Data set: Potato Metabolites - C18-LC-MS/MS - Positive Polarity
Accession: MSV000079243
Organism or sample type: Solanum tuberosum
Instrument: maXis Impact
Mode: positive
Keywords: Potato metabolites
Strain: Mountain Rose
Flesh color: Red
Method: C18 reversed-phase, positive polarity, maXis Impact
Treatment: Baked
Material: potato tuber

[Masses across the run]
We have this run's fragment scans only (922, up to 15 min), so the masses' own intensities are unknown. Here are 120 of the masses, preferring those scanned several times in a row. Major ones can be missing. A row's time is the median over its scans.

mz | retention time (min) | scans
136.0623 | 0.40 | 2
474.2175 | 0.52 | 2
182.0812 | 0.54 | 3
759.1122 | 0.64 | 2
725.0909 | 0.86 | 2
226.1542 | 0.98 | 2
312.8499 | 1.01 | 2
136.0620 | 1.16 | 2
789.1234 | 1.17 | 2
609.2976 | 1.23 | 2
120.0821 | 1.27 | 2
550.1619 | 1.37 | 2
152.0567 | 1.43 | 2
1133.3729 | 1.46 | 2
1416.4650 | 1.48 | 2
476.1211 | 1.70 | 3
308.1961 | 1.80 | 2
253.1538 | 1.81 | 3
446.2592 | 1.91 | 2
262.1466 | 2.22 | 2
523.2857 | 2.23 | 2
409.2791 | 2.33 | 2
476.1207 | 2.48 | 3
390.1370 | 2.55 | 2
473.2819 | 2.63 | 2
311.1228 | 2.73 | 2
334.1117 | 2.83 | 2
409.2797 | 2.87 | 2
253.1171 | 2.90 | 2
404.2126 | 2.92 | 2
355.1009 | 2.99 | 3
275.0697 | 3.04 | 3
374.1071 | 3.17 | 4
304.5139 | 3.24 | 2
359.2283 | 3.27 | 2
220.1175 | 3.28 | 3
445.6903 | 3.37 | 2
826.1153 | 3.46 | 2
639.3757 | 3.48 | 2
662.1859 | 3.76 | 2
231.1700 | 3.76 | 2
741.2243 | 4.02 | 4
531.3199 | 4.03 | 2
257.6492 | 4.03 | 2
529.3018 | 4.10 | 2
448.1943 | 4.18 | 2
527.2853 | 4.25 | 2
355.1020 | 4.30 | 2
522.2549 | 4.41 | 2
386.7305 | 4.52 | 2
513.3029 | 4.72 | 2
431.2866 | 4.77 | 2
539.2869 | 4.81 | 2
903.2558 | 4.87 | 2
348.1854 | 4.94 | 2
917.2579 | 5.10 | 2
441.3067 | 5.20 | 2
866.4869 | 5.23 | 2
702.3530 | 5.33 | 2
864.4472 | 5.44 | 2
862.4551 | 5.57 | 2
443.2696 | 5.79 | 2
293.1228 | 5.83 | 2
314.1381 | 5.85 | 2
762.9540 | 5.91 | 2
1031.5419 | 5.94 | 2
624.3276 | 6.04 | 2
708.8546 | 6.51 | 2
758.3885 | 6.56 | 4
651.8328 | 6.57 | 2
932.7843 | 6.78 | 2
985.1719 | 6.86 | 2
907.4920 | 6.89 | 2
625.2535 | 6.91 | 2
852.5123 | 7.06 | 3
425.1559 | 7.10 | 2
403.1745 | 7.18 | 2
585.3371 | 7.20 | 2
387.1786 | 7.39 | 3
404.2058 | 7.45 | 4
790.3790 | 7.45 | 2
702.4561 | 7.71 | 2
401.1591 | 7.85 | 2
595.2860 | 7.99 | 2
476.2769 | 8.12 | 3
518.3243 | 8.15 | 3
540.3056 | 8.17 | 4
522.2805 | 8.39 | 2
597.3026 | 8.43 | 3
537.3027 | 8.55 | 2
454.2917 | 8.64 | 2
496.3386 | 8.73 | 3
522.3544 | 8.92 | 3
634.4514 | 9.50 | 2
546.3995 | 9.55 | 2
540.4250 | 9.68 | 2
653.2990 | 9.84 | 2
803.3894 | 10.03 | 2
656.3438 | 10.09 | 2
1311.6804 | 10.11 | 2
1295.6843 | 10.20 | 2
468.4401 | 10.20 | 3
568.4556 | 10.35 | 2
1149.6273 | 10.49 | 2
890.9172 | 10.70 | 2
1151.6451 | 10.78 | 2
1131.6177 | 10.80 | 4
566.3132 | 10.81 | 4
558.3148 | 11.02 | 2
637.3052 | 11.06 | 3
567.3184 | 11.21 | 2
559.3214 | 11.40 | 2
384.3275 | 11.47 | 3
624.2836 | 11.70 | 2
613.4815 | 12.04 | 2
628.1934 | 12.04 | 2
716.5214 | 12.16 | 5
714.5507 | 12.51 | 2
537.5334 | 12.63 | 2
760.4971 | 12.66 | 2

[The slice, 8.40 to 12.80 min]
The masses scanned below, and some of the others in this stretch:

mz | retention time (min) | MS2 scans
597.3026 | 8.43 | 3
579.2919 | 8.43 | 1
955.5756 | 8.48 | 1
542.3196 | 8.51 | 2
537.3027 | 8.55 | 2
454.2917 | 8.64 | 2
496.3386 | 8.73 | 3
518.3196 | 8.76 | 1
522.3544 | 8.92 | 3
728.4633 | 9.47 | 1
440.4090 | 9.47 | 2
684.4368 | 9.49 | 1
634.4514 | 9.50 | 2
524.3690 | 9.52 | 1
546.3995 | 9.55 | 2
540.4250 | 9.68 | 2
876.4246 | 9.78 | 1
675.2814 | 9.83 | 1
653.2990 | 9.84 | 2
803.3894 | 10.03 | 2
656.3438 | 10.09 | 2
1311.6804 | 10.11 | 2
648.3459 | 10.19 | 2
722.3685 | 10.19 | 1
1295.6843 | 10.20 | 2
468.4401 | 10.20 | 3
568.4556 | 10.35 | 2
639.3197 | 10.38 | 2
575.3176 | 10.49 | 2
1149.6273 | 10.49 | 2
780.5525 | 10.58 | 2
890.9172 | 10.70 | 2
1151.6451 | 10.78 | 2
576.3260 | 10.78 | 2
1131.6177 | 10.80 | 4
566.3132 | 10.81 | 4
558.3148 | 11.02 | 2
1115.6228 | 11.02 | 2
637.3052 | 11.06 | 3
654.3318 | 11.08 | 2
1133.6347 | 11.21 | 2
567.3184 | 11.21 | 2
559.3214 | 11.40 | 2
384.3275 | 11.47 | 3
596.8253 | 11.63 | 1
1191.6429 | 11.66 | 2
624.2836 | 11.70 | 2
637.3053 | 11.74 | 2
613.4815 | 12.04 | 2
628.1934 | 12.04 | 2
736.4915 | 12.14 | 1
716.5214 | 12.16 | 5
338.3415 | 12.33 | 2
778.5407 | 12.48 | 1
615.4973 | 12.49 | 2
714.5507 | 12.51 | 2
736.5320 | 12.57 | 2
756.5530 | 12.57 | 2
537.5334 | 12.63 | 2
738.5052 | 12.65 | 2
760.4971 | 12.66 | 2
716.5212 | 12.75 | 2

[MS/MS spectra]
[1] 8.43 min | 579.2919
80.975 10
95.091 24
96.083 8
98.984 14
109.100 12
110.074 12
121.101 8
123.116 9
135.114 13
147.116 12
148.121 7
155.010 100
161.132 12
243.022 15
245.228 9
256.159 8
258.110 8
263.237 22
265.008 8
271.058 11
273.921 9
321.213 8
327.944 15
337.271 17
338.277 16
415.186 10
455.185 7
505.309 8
Tentative composition C27H48O11P+. Another ion of the same compound would help confirm this.

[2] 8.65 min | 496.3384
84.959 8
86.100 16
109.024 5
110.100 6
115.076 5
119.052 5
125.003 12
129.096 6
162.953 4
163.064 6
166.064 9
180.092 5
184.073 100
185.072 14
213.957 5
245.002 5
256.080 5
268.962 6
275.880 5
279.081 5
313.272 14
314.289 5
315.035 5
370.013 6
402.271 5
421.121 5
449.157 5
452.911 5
Fragments: 313.272 C19H37O3+, 184.073 C5H15NO4P+, 166.064 C5H13NO3P+, 115.076 C6H11O2+. Ion formula C24H51NO7P+; adduct and structure open. Class: Glycerophospholipids.

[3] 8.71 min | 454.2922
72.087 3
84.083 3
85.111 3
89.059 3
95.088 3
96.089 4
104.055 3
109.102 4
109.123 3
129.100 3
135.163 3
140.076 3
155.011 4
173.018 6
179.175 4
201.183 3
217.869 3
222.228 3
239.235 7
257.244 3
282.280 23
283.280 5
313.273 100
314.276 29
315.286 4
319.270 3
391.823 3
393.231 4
Assigned ions: 313.273 C19H37O3+, 282.280 C18H36NO+. lysophosphatidylethanolamine; LPE 16:0; C21H44NO7P; [M+H]+.

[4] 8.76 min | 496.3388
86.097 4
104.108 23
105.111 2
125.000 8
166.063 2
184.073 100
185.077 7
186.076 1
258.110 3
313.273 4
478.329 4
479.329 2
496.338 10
Assigned product ions: 478.329 C24H49NO6P+, 184.073 C5H15NO4P+, 125.000 C2H6O4P+, 104.108 C5H14NO+. Lipid: LPC 16:0 (C24H50NO7P, [M+H]+).

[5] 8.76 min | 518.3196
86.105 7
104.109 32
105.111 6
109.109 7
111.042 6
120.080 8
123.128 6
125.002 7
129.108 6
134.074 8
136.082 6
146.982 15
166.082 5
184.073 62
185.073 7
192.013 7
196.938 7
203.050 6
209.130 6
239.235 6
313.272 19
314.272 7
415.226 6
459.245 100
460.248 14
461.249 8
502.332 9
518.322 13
Comes out with scan 4, and together they fit one molecule, C24H50NO7P, as [M+H]+ there and [M+Na]+ here. Assigned product ions: 459.245 C21H41NaO7P+, 313.272 C19H37O3+, 146.982 C2H5NaO4P+, 111.042 C4H8NaO2+. Lipid LPC 16:0 (C24H50NO7P, [M+Na]+); chains and positions are not fixed.

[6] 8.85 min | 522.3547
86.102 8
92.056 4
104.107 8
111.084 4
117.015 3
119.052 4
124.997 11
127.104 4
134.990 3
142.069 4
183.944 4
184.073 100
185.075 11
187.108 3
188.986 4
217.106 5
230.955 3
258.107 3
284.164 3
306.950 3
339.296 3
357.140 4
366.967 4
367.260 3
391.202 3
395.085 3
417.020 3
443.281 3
Fragment formulas: 184.073 C5H15NO4P+, 104.107 C5H14NO+. LPC 18:1, C26H52NO7P, [M+H]+; lysophosphatidylcholine by its class-specific fragments.

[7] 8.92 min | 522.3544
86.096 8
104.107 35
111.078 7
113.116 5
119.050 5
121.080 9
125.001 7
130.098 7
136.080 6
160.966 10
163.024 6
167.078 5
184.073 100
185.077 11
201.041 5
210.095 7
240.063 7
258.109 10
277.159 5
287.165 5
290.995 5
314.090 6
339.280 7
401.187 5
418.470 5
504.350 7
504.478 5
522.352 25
Assigned product ions: 258.109 C8H21NO6P+, 240.063 C7H15NO6P+, 184.073 C5H15NO4P+, 125.001 C2H6O4P+, 104.107 C5H14NO+, 86.096 C5H12N+. lysophosphatidylcholine; LPC 18:1; C26H52NO7P; [M+H]+. The chain is known only by its carbons and double bonds.

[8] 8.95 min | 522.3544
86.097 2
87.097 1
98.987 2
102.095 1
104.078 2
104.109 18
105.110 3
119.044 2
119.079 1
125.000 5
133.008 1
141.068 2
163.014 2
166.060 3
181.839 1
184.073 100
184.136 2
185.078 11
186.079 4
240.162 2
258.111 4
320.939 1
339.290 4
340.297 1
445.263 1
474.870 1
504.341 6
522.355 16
Ion formula C26H53NO7P+; adduct and structure open. Class: Glycerophospholipids.

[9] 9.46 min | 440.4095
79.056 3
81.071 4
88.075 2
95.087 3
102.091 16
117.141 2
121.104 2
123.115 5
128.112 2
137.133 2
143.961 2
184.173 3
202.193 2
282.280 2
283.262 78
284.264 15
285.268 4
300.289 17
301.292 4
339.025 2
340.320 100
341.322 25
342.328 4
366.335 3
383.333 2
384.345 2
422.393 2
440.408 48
Fragments: 340.320 C21H42NO2+, 300.289 C18H38NO2+, 283.262 C18H35O2+, 102.091 C5H12NO+. Ion C27H54NO3+, likely [M+H]+ of C27H53NO3; structure open.
Candidates for C27H53NO3 [M+H]+, with the chance of each:
- CCCCCCCCCCCCCCCC(=O)OCCN1C(C)(C)CC(O)CC1(C)C (in silico) (20%)
- not listed (80%)

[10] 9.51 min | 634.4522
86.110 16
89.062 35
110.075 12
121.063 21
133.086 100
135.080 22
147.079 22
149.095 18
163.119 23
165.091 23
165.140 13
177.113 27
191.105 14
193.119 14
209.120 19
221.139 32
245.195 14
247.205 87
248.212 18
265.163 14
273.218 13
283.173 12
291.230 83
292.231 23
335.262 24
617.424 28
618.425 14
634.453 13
Fragments: 291.230 C19H31O2+, 247.205 C17H27O+, 221.139 C10H21O5+, 133.086 C6H13O3+. Ion formula C33H64NO10+; adduct and structure open. Class: Phenol ethers.

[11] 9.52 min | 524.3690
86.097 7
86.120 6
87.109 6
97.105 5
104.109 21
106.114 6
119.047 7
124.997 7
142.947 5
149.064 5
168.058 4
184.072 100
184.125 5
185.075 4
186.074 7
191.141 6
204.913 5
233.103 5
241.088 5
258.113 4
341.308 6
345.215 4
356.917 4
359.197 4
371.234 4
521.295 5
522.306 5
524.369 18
Ion formula C26H55NO7P+; adduct and structure open. Class: Glycerophospholipids.

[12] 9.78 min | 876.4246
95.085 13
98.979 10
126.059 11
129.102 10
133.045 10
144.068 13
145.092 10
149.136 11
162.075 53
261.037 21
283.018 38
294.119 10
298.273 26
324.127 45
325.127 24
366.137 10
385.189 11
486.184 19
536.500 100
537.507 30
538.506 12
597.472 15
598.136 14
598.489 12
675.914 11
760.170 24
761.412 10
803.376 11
By mass alone: 95.085 C7H11+.

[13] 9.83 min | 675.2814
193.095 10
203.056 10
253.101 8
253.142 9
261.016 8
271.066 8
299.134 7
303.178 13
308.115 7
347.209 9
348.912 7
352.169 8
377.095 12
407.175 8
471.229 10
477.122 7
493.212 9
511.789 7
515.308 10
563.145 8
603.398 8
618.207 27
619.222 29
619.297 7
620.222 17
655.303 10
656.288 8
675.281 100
Mass differences fit C4H8 to 619.222.

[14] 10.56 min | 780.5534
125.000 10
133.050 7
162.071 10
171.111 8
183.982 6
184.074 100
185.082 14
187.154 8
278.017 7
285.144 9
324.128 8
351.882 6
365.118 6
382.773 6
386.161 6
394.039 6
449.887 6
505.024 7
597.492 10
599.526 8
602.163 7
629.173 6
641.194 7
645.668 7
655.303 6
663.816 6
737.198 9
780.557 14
Peaks explained: 185.082 C9H13O4+, 184.074 C5H15NO4P+. Level 3: PC 36:5 | C44H78NO8P | [M+H]+.

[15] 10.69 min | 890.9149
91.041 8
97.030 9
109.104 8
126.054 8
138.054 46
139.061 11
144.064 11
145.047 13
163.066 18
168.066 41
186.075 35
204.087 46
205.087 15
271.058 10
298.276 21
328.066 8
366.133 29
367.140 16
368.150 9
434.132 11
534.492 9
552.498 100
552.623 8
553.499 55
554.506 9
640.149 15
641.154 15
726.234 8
By mass alone: 168.066 C8H10NO3+, 97.030 C5H5O2+.

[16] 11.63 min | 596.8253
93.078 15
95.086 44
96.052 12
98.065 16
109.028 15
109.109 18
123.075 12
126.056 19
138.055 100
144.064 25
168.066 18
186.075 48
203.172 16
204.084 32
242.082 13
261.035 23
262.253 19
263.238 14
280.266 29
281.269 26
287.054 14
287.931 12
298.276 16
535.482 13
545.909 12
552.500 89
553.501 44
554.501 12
By mass alone: 126.056 C6H8NO2+, 95.086 C7H11+.

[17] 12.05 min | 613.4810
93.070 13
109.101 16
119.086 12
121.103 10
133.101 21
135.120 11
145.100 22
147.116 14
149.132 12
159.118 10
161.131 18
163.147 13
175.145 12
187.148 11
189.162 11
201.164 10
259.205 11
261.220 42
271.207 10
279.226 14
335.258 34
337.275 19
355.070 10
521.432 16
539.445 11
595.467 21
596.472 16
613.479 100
Assigned product ions: 337.275 C21H37O3+, 335.258 C21H35O3+, 261.220 C18H29O+, 133.101 C10H13+. Ion C39H65O5+, likely [M+H]+ of C39H64O5; structure open. Class: Glycerolipids.

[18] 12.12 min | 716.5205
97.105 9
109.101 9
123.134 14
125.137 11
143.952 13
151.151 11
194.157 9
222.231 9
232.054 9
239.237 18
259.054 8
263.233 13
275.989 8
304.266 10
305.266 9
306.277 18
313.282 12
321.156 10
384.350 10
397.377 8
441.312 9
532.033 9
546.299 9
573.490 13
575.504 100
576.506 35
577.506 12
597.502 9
Fragments: 575.504 C37H67O4+, 573.490 C37H65O4+, 239.237 C16H31O+. Level 3: PE 34:2 | C39H74NO8P | [M+H]+. Only the total of carbons and double bonds is known.

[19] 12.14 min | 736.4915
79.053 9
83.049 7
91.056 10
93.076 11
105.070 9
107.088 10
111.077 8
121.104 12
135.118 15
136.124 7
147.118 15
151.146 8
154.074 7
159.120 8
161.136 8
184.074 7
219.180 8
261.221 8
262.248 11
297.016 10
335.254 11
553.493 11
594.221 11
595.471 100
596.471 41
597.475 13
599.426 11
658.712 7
Mass differences fit C2H8NO4P to 595.471. Fragment formulas: 261.221 C18H29O+, 184.074 C5H15NO4P+, 147.118 C11H15+, 135.118 C10H15+, 105.070 C8H9+, 83.049 C5H7O+. Ion formula C41H71NO8P+; adduct and structure open.

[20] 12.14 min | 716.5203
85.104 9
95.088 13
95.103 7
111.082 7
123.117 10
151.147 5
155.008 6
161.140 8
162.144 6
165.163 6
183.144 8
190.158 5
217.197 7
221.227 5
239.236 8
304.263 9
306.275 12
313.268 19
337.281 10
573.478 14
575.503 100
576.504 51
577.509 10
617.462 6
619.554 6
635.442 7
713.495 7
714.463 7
Peaks explained: 575.503 C37H67O4+, 304.263 C20H34NO+, 123.117 C9H15+. Lipid: PE 34:2 (C39H74NO8P, [M+H]+). Sum composition; the individual chains are not resolved.

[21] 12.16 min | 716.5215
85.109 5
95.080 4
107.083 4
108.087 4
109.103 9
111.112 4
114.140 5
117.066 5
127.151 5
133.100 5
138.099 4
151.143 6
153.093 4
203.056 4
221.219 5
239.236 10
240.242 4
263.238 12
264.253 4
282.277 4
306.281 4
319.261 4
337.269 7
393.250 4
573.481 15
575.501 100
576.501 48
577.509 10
Fragment formulas: 575.501 C37H67O4+, 263.238 C18H31O+. [M+H]+ of PE 34:2, C39H74NO8P (rule-based lipid annotation). Sum composition; the individual chains are not resolved.

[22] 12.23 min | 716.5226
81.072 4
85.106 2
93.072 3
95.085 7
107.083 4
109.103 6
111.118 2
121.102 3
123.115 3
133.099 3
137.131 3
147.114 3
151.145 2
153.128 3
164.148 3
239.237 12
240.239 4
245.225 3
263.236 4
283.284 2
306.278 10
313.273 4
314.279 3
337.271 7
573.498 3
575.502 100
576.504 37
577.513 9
Fragment formulas: 575.502 C37H67O4+, 306.278 C20H36NO+, 239.237 C16H31O+, 95.085 C7H11+. Level 3: PE 34:2 | C39H74NO8P | [M+H]+. Sum composition; the individual chains are not resolved.

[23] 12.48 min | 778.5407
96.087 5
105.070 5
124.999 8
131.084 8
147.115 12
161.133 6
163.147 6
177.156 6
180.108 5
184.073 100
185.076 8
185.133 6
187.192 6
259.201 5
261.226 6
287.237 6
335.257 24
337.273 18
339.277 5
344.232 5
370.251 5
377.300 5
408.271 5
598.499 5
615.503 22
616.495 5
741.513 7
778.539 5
Peaks explained: 337.273 C21H37O3+, 335.257 C21H35O3+, 184.073 C5H15NO4P+. [M+H]+ of PC 36:6, C44H76NO8P (rule-based lipid annotation). Sum composition; the individual chains are not resolved.

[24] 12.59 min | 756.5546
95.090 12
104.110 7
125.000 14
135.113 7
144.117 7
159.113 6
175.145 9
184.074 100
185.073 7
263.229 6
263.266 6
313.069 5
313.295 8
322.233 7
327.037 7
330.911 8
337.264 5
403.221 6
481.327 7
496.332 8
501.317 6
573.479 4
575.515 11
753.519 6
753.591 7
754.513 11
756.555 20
Peaks explained: 481.327 C24H50O7P+, 125.000 C2H6O4P+. Lipid: PC 34:3 (C42H78NO8P, [M+H]+). Only the total of carbons and double bonds is known.

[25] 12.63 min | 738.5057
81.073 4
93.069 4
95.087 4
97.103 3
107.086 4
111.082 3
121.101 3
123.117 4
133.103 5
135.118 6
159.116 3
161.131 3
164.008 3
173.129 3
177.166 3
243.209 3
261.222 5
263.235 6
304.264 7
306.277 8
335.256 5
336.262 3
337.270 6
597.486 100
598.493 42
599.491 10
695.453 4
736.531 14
Assigned ions: 598.493 C35H69NO4P+, 335.256 C21H35O3+, 304.264 C20H34NO+, 261.222 C18H29O+, 135.118 C10H15+, 93.069 C7H9+. [M+H]+ of PE 36:5, C41H72NO8P (rule-based lipid annotation). Sum composition; the individual chains are not resolved.

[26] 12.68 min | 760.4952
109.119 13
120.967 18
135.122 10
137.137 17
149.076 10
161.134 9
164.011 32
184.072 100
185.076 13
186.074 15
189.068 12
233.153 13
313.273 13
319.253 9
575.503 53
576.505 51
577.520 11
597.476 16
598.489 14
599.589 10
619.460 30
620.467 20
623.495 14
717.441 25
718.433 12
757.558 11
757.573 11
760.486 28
Tentative composition C43H71NO8P+. A better scan would help confirm this.

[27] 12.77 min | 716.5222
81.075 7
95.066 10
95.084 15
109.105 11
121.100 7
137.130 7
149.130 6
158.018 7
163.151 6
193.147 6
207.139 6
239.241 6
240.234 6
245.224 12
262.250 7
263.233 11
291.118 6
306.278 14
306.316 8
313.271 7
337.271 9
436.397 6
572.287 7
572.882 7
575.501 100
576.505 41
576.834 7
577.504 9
Peaks explained: 575.501 C37H67O4+, 306.316 C21H40N+, 306.278 C20H36NO+, 240.234 C15H30NO+, 207.139 C13H19O2+. phosphatidylethanolamine; PE 34:2; C39H74NO8P; [M+H]+. Sum composition; the individual chains are not resolved.

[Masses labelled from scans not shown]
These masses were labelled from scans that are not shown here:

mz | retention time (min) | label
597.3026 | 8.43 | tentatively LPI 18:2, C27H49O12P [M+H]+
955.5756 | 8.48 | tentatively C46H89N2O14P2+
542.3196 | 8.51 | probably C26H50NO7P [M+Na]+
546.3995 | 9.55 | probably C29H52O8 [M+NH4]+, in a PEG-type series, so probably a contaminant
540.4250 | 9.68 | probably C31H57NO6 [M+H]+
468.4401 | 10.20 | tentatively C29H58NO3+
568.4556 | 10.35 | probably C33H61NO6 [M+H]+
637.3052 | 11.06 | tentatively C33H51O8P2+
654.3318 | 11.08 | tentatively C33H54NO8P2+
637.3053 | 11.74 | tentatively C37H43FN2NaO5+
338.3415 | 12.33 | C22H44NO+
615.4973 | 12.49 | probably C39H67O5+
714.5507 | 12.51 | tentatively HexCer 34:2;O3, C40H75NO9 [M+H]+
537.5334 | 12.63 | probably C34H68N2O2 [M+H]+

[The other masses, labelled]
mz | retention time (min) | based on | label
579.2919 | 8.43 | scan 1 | tentatively C27H48O11P+
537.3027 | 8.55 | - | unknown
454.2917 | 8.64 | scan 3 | LPE 16:0, C21H44NO7P [M+H]+
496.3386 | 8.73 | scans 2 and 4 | LPC 16:0, C24H50NO7P [M+H]+
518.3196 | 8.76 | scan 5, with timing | probably [M+Na]+ of the molecule that gives 496.3386 (LPC 16:0)
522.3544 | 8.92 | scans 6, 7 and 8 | LPC 18:1, C26H52NO7P [M+H]+
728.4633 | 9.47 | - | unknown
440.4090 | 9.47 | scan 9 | probably C27H53NO3 [M+H]+
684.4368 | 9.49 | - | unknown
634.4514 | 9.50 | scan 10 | C33H64NO10+, in a PEG-type series, so probably a contaminant
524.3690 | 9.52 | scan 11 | C26H55NO7P+
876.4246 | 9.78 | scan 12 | unknown
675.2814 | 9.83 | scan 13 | unknown
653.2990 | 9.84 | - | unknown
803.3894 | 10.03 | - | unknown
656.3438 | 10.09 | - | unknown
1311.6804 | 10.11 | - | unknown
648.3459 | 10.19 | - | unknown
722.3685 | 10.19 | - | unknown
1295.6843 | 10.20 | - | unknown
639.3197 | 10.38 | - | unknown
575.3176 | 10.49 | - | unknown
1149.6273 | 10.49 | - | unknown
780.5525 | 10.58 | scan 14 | PC 36:5, C44H78NO8P [M+H]+
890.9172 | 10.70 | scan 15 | unknown
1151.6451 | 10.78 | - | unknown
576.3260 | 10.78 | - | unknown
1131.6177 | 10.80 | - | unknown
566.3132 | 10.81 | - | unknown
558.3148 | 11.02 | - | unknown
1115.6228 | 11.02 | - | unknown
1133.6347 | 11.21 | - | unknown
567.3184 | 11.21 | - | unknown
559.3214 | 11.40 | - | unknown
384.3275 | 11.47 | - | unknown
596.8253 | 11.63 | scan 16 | unknown
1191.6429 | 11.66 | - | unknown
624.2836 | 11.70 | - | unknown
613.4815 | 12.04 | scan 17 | probably C39H64O5 [M+H]+
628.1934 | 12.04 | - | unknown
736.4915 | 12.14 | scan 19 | probably C41H71NO8P+
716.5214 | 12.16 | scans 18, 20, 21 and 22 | PE 34:2, C39H74NO8P [M+H]+
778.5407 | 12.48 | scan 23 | PC 36:6, C44H76NO8P [M+H]+
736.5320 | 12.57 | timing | probably [M+Na]+ of the molecule that gives 714.5507 (tentatively HexCer 34:2;O3)
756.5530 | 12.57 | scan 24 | PC 34:3, C42H78NO8P [M+H]+
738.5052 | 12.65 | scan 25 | PE 36:5, C41H72NO8P [M+H]+
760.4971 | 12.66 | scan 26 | tentatively C43H71NO8P+
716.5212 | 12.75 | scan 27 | PE 34:2, C39H74NO8P [M+H]+

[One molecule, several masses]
- At 8.73 min, 2 masses probably come from one molecule, LPC 16:0 (C24H50NO7P): 496.3386 [M+H]+ and 518.3196 [M+Na]+.
- At 12.51 min, 2 masses probably come from one molecule, tentatively HexCer 34:2;O3 (C40H75NO9): 714.5507 [M+H]+ and 736.5320 [M+Na]+.